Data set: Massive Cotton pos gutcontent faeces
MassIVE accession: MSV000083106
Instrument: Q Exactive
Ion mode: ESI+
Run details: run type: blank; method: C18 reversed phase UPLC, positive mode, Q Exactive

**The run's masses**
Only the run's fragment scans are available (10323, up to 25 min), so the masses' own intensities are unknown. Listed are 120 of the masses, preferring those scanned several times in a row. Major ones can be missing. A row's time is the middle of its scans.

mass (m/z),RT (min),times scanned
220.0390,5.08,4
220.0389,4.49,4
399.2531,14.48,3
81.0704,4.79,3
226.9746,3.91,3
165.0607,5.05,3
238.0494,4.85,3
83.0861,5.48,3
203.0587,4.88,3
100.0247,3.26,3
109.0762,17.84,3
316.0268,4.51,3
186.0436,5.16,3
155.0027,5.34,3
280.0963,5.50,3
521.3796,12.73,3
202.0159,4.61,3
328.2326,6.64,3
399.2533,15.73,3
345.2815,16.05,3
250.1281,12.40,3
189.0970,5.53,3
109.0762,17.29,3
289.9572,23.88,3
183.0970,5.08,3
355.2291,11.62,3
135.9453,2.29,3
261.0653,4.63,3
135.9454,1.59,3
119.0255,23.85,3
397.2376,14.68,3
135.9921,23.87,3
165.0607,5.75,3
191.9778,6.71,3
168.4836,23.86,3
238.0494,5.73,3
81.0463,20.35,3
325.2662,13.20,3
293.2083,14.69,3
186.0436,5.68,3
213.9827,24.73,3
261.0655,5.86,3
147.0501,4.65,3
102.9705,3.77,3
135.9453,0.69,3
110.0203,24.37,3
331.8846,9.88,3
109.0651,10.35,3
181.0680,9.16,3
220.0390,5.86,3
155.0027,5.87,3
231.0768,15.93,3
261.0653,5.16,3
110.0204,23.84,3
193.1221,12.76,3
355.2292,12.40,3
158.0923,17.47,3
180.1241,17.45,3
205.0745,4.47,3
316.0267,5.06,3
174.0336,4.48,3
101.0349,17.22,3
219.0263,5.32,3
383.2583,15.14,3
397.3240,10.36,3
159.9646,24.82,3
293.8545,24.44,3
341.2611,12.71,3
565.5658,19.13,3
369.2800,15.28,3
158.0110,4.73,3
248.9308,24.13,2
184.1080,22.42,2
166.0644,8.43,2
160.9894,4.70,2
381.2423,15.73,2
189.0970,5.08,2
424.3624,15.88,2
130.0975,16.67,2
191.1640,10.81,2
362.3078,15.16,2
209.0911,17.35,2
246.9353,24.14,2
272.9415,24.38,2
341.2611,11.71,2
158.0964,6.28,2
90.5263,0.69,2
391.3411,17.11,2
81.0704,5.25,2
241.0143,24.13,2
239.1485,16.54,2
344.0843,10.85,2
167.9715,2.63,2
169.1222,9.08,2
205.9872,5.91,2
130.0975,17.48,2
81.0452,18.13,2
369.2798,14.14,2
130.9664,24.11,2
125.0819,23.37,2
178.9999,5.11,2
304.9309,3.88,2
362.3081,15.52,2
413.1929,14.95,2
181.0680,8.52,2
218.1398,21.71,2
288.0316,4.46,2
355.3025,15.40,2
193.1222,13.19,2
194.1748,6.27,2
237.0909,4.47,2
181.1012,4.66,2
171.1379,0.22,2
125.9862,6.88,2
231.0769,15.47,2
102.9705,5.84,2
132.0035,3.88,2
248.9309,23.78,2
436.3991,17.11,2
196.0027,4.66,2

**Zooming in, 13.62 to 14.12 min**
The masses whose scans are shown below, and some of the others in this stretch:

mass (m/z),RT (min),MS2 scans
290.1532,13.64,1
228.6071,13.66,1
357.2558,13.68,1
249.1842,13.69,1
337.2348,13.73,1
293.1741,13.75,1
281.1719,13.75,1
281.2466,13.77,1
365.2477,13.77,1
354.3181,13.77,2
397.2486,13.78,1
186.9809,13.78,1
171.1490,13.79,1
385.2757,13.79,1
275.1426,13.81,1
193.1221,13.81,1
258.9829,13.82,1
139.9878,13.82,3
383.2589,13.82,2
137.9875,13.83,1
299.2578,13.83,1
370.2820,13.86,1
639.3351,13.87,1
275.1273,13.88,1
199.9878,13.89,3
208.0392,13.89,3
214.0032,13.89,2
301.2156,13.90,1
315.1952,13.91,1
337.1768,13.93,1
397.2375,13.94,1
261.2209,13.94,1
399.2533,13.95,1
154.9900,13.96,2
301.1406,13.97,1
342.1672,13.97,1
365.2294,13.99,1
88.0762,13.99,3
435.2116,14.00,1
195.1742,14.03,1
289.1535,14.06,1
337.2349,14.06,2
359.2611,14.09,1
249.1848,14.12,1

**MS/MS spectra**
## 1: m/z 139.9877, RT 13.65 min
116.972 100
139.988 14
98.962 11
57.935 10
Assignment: Reads as inorganic or metal-containing ion. (p = 0.80)

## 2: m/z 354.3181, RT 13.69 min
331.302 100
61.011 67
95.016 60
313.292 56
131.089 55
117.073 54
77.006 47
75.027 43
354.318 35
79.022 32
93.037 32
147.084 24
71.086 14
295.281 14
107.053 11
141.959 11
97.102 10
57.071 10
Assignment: By mass alone: 97.102 C7H13+, 71.086 C5H11+, 57.071 C4H9+. Formula: undetermined. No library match.

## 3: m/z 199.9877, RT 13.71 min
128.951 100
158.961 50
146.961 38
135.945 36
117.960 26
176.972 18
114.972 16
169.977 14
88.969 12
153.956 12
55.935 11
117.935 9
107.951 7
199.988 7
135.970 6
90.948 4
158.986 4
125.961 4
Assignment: Reads as inorganic or metal-containing ion. (p = 0.80)

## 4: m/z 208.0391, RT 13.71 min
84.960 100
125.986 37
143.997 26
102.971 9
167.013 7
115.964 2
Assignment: Likely calcium adduct ion: CaC7H10N3O2+. (p = 0.80)

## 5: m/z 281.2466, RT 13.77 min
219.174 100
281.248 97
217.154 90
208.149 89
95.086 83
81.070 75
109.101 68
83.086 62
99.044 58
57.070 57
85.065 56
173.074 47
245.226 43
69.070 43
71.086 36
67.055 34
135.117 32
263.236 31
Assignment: Ion formula C18H33O2+; adduct and structure open. (p = 1.00).
Fragment ions:
281.248: C18H33O2+ precursor
219.174: C15H23O+
135.117: C10H15+ (C8H18O2 lost)
109.101: C8H13+ (C10H20O2 lost)
99.044: C5H7O2+ (C13H26 lost)
95.086: C7H11+ (C11H22O2 lost)
85.065: C5H9O+ (C13H24O lost)
83.086: C6H11+ (C12H22O2 lost)
81.070: C6H9+
71.086: C5H11+
69.070: C5H9+
67.055: C5H7+
57.070: C4H9+

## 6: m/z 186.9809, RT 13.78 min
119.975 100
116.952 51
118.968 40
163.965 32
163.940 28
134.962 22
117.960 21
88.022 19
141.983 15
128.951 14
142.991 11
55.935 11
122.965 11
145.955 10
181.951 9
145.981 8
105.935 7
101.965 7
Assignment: Reads as inorganic or metal-containing ion. (p = 0.80)

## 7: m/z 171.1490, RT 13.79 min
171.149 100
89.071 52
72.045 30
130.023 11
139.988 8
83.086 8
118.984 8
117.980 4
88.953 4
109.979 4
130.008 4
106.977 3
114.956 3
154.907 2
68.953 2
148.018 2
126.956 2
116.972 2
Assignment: Tentatively 3-Cyclohexyl-1,1-dimethylurea, CN(C)C(=O)NC1CCCCC1 (C9H18N2O, [M+H]+). This scan alone may not settle the call. (p = 0.67).
Fragment ions:
171.149: C9H19N2O+ precursor
89.071: C3H9N2O+ (C6H10 lost)
83.086: C6H11+ (C3H8N2O lost)
72.045: C3H6NO+ (C6H13N lost)
Chance of each structure for C9H18N2O [M+H]+:
3-Cyclohexyl-1,1-dimethylurea, CN(C)C(=O)NC1CCCCC1, p=0.67
other, p=0.33

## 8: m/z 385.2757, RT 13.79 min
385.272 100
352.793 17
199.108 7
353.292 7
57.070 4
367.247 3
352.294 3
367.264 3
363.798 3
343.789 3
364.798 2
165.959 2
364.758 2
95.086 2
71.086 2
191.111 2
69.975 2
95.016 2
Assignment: By mass alone: 95.086 C7H11+, 71.086 C5H11+, 57.070 C4H9+. Formula: undetermined. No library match.

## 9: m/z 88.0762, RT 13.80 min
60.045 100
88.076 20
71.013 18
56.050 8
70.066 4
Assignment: Ion C4H10NO+, likely [M+H]+ of C4H9NO; structure open. (p = 0.78).
Fragment ions:
88.076: C4H10NO+ precursor
70.066: C4H8N+ (H2O lost)
60.045: C2H6NO+ (C2H4 lost)
56.050: C3H6N+ (CH4O lost)
Chance of each structure for C4H9NO [M+H]+:
N-ethylacetamide, CCNC(C)=O, p=0.27
Butyramide, CCCC(N)=O, p=0.08
other, p=0.65

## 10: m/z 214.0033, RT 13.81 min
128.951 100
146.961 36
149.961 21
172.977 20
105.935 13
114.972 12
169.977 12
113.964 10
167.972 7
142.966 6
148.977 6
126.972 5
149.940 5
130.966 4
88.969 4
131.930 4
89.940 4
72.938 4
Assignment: Reads as inorganic or metal-containing ion. (p = 0.80)

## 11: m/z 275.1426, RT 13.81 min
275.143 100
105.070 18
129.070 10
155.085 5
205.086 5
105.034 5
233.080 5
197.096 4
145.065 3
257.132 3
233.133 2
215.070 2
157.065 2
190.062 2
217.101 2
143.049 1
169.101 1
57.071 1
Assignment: Ion formula C20H19O+; adduct and structure open. (p = 0.98).
Fragment ions:
275.143: C20H19O+ precursor
233.133: C18H17+ (C2H2O lost)
217.101: C17H13+ (C3H6O lost)
197.096: C14H13O+ (C6H6 lost)
157.065: C11H9O+ (C9H10 lost)
155.085: C12H11+ (C8H8O lost)
145.065: C10H9O+ (C10H10 lost)
143.049: C10H7O+ (C10H12 lost)
129.070: C10H9+ (C10H10O lost)
105.070: C8H9+ (C12H10O lost)
105.034: C7H5O+ (C13H14 lost)
57.071: C4H9+

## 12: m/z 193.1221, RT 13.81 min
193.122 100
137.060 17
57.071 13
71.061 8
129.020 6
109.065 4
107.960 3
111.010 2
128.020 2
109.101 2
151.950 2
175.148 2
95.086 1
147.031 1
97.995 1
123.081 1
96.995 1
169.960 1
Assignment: Ion C12H17O2+, likely [M+H]+ of C12H16O2; structure open. (p = 0.86).
Fragment ions:
193.122: C12H17O2+ precursor
137.060: C8H9O2+ (C4H8 lost)
123.081: C8H11O+ (C4H6O lost)
109.101: C8H13+ (C4H4O2 lost)
109.065: C7H9O+ (C5H8O lost)
95.086: C7H11+ (C5H6O2 lost)
57.071: C4H9+ (C8H8O2 lost)

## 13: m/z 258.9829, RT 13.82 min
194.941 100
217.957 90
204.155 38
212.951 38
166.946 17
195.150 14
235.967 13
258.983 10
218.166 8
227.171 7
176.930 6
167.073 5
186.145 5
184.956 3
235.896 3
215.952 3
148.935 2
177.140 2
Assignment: Reads as inorganic or metal-containing ion. (p = 0.80)

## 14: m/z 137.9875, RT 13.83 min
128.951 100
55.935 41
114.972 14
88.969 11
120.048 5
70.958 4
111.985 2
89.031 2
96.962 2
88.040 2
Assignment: Reads as inorganic or metal-containing ion. (p = 0.80)

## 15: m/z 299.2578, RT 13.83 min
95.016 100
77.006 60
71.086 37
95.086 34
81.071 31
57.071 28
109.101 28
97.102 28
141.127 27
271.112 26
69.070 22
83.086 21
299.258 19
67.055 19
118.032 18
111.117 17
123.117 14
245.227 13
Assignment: Ion formula C18H35O3+; adduct and structure open. (p = 1.00).
Fragment ions:
299.258: C18H35O3+ precursor
245.227: C18H29+ (3 H2O lost)
141.127: C9H17O+ (C9H18O2 lost)
123.117: C9H15+ (C9H20O3 lost)
111.117: C8H15+ (C10H20O3 lost)
109.101: C8H13+ (C10H22O3 lost)
97.102: C7H13+
95.086: C7H11+
83.086: C6H11+
81.071: C6H9+
71.086: C5H11+
69.070: C5H9+
67.055: C5H7+
57.071: C4H9+
Chance of each structure:
9,10-Dihydroxystearic acid, CCCCCCCCC(O)C(O)CCCCCCCC(=O)O as [M+H-H2O]+, p=0.26
FA 18:1+1O, CCCCCCCCC1OC1CCCCCCCC(=O)O as [M+H]+, p=0.12
6,7-dihydroxyoctadecanoic acid, CCCCCCCCCCCC(O)C(O)CCCCC(=O)O as [M+H-H2O]+, p=0.03
7,8-dihydroxy stearic acid, CCCCCCCCCCC(O)C(O)CCCCCC(=O)O as [M+H-H2O]+, p=0.03
other, p=0.56

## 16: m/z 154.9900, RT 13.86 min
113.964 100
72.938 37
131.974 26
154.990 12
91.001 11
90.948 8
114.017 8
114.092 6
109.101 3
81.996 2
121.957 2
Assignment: Reads as inorganic or metal-containing ion. (p = 0.80)

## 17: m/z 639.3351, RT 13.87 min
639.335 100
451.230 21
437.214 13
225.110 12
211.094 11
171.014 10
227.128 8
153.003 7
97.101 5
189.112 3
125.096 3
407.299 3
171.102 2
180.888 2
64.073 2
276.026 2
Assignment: Ion C31H52NaO12+, likely [M+Na]+ of C31H52O12; structure open. (p = 0.96). Class: Glycerolipids.
Fragment ions:
639.335: C31H52NaO12+ precursor
227.128: C12H19O4+
225.110: C10H18NaO4+
211.094: C9H16NaO4+
189.112: C9H17O4+
171.102: C9H15O3+
125.096: C8H13O+
97.101: C7H13+

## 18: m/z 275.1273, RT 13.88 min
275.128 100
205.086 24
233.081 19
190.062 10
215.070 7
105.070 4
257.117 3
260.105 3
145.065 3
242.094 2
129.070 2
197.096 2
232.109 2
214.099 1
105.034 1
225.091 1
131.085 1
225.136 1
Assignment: Ion formula C16H19O4+; adduct and structure open. (p = 1.00).
Fragment ions:
275.128: C16H19O4+ precursor
260.105: C15H16O4+•
233.081: C13H13O4+ (C3H6 lost)
225.091: C15H13O2+
215.070: C13H11O3+ (C3H8O lost)
205.086: C12H13O3+ (C4H6O lost)
197.096: C14H13O+ (C2H6O3 lost)
190.062: C11H10O3+•
145.065: C10H9O+ (C6H10O3 lost)
131.085: C10H11+ (C6H8O4 lost)
129.070: C10H9+ (C6H10O4 lost)
105.070: C8H9+ (C8H10O4 lost)
105.034: C7H5O+ (C9H14O3 lost)

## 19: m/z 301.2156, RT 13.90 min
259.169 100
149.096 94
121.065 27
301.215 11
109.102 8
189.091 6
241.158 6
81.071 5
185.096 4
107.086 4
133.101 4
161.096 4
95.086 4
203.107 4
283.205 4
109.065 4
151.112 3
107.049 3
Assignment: Ion formula C20H29O2+; adduct and structure open. (p = 0.99).
Fragment ions:
301.215: C20H29O2+ precursor
259.169: C17H23O2+ (C3H6 lost)
241.158: C17H21O+ (C3H8O lost)
189.091: C12H13O2+ (C8H16 lost)
185.096: C13H13O+ (C7H16O lost)
161.096: C11H13O+ (C9H16O lost)
149.096: C10H13O+ (C10H16O lost)
133.101: C10H13+ (C10H16O2 lost)
121.065: C8H9O+ (C12H20O lost)
109.102: C8H13+ (C12H16O2 lost)
107.086: C8H11+ (C12H18O2 lost)
81.071: C6H9+

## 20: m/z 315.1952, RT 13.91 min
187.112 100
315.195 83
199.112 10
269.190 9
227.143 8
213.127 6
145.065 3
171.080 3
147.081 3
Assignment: [M+H]+ of 1,4a-dimethyl-9-oxo-7-propan-2-yl-3,4,10,10a-tetrahydro-2H-phenanthrene-1-carboxylic acid (C20H26O3); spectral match. CC(C)c1ccc2c(c1)C(=O)CC1C(C)(C(=O)O)CCCC21C. Belongs to Prenol lipids.
Fragment ions:
315.195: C20H27O3+ precursor
269.190: C19H25O+ (CH2O2 lost)
227.143: C16H19O+ (C4H8O2 lost)
213.127: C15H17O+ (C5H10O2 lost)
199.112: C14H15O+ (C6H12O2 lost)
187.112: C13H15O+ (C7H12O2 lost)
171.080: C12H11O+ (C8H16O2 lost)
147.081: C10H11O+ (C10H16O2 lost)
145.065: C10H9O+ (C10H18O2 lost)

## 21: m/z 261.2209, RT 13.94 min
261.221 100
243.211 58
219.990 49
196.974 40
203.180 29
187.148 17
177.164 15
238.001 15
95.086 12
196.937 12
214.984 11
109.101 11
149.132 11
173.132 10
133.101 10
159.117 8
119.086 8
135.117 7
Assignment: Ion formula C18H29O+; adduct and structure open. (p = 1.00).
Fragment ions:
261.221: C18H29O+ precursor
243.211: C18H27+ (H2O lost)
203.180: C15H23+ (C3H6O lost)
187.148: C14H19+ (C4H10O lost)
177.164: C13H21+ (C5H8O lost)
173.132: C13H17+ (C5H12O lost)
159.117: C12H15+ (C6H14O lost)
149.132: C11H17+ (C7H12O lost)
135.117: C10H15+ (C8H14O lost)
133.101: C10H13+ (C8H16O lost)
119.086: C9H11+ (C9H18O lost)
109.101: C8H13+ (C10H16O lost)
95.086: C7H11+ (C11H18O lost)

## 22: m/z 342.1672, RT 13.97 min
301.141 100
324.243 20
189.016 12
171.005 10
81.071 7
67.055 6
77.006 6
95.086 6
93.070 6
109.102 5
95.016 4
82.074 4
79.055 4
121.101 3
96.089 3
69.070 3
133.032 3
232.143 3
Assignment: Ion formula C18H25NNaO4+; adduct and structure open. Another ion of the same compound would help confirm this. (p = 0.94).
Fragment ions:
301.141: C16H22NaO4+ (C2H3N lost)
189.016: C8H6NaO4+ (C10H19N lost)
109.102: C8H13+
95.086: C7H11+
93.070: C7H9+
81.071: C6H9+
67.055: C5H7+

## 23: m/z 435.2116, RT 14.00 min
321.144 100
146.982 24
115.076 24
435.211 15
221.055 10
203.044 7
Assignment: Ion C18H37NaO8P+, likely [M+Na]+ of C18H37O8P; structure open. (p = 0.98).
Fragment ions:
435.211: C18H37NaO8P+ precursor
321.144: C12H27NaO6P+ (C6H10O2 lost)
221.055: C6H15NaO5P+
203.044: C6H13NaO4P+
146.982: C2H5NaO4P+
115.076: C6H11O2+
Chance of each structure for C18H37O8P [M+Na]+:
bis(2-butoxyethyl) 2-(4-oxobutoxy)ethyl phosphate, CCCCOCCOP(=O)(OCCOCCCC)OCCOCCCC=O, p=0.11
CCCCOCCOP(=O)(OCCOCCCC)OCCOC(=O)CCC (in silico), p=0.08
CCCCOCCOP(=O)(OCCOCCCC)OCCOC(=O)C(C)C (in silico), p=0.03
other, p=0.78

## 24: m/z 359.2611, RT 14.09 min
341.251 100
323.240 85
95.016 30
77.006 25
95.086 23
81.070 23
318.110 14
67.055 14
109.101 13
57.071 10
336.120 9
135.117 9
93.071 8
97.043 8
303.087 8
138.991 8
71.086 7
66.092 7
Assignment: By mass alone: 135.117 C10H15+, 109.101 C8H13+, 95.086 C7H11+, 93.071 C7H9+, 81.070 C6H9+, 71.086 C5H11+, 67.055 C5H7+, 57.071 C4H9+. Formula: undetermined. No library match.

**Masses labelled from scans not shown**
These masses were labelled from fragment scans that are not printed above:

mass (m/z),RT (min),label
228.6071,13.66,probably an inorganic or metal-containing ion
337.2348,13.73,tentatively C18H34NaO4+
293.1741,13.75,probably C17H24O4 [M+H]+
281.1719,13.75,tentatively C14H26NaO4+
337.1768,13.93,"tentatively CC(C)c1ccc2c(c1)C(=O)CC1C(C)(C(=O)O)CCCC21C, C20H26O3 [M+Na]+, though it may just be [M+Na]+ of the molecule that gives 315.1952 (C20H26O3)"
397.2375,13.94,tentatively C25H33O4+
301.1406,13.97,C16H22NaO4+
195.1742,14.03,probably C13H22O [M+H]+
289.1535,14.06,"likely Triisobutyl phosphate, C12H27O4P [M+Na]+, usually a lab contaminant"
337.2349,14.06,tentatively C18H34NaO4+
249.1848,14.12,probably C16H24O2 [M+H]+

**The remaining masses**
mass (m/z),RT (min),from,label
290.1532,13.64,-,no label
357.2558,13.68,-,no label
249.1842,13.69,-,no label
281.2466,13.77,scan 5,C18H33O2+
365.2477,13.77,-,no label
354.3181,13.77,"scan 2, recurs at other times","no label (perhaps background, or a peak's tail)"
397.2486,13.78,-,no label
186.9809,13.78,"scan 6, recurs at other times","probably an inorganic or metal-containing ion (perhaps background, or a peak's tail)"
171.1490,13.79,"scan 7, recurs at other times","tentatively 3-Cyclohexyl-1,1-dimethylurea, C9H18N2O [M+H]+ (perhaps background, or a peak's tail)"
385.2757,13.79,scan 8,no label
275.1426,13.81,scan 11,C20H19O+
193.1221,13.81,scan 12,probably C12H16O2 [M+H]+
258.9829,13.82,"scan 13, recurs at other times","probably an inorganic or metal-containing ion (perhaps background, or a peak's tail)"
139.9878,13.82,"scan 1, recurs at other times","probably an inorganic or metal-containing ion (perhaps background, or a peak's tail)"
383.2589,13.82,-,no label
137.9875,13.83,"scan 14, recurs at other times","probably an inorganic or metal-containing ion (perhaps background, or a peak's tail)"
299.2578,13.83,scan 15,C18H35O3+
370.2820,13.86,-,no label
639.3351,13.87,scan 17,probably C31H52O12 [M+Na]+
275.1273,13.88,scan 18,C16H19O4+
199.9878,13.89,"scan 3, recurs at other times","probably an inorganic or metal-containing ion (perhaps background, or a peak's tail)"
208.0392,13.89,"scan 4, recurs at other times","probably a calcium adduct ion (perhaps background, or a peak's tail)"
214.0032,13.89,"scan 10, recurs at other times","probably an inorganic or metal-containing ion (perhaps background, or a peak's tail)"
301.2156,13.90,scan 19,C20H29O2+
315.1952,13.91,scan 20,"putatively 1,4a-dimethyl-9-oxo-7-propan-2-yl-3,4,10,10a-tetrahydro-2H-phenanthrene-1-carboxylic acid, C20H26O3 [M+H]+"
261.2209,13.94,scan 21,C18H29O+
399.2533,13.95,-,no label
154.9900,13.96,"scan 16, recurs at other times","probably an inorganic or metal-containing ion (perhaps background, or a peak's tail)"
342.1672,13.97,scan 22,probably C18H25NNaO4+
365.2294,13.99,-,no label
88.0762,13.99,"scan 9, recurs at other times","probably C4H9NO [M+H]+ (perhaps background, or a peak's tail)"
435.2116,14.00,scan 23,probably C18H37O8P [M+Na]+
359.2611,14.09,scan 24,no label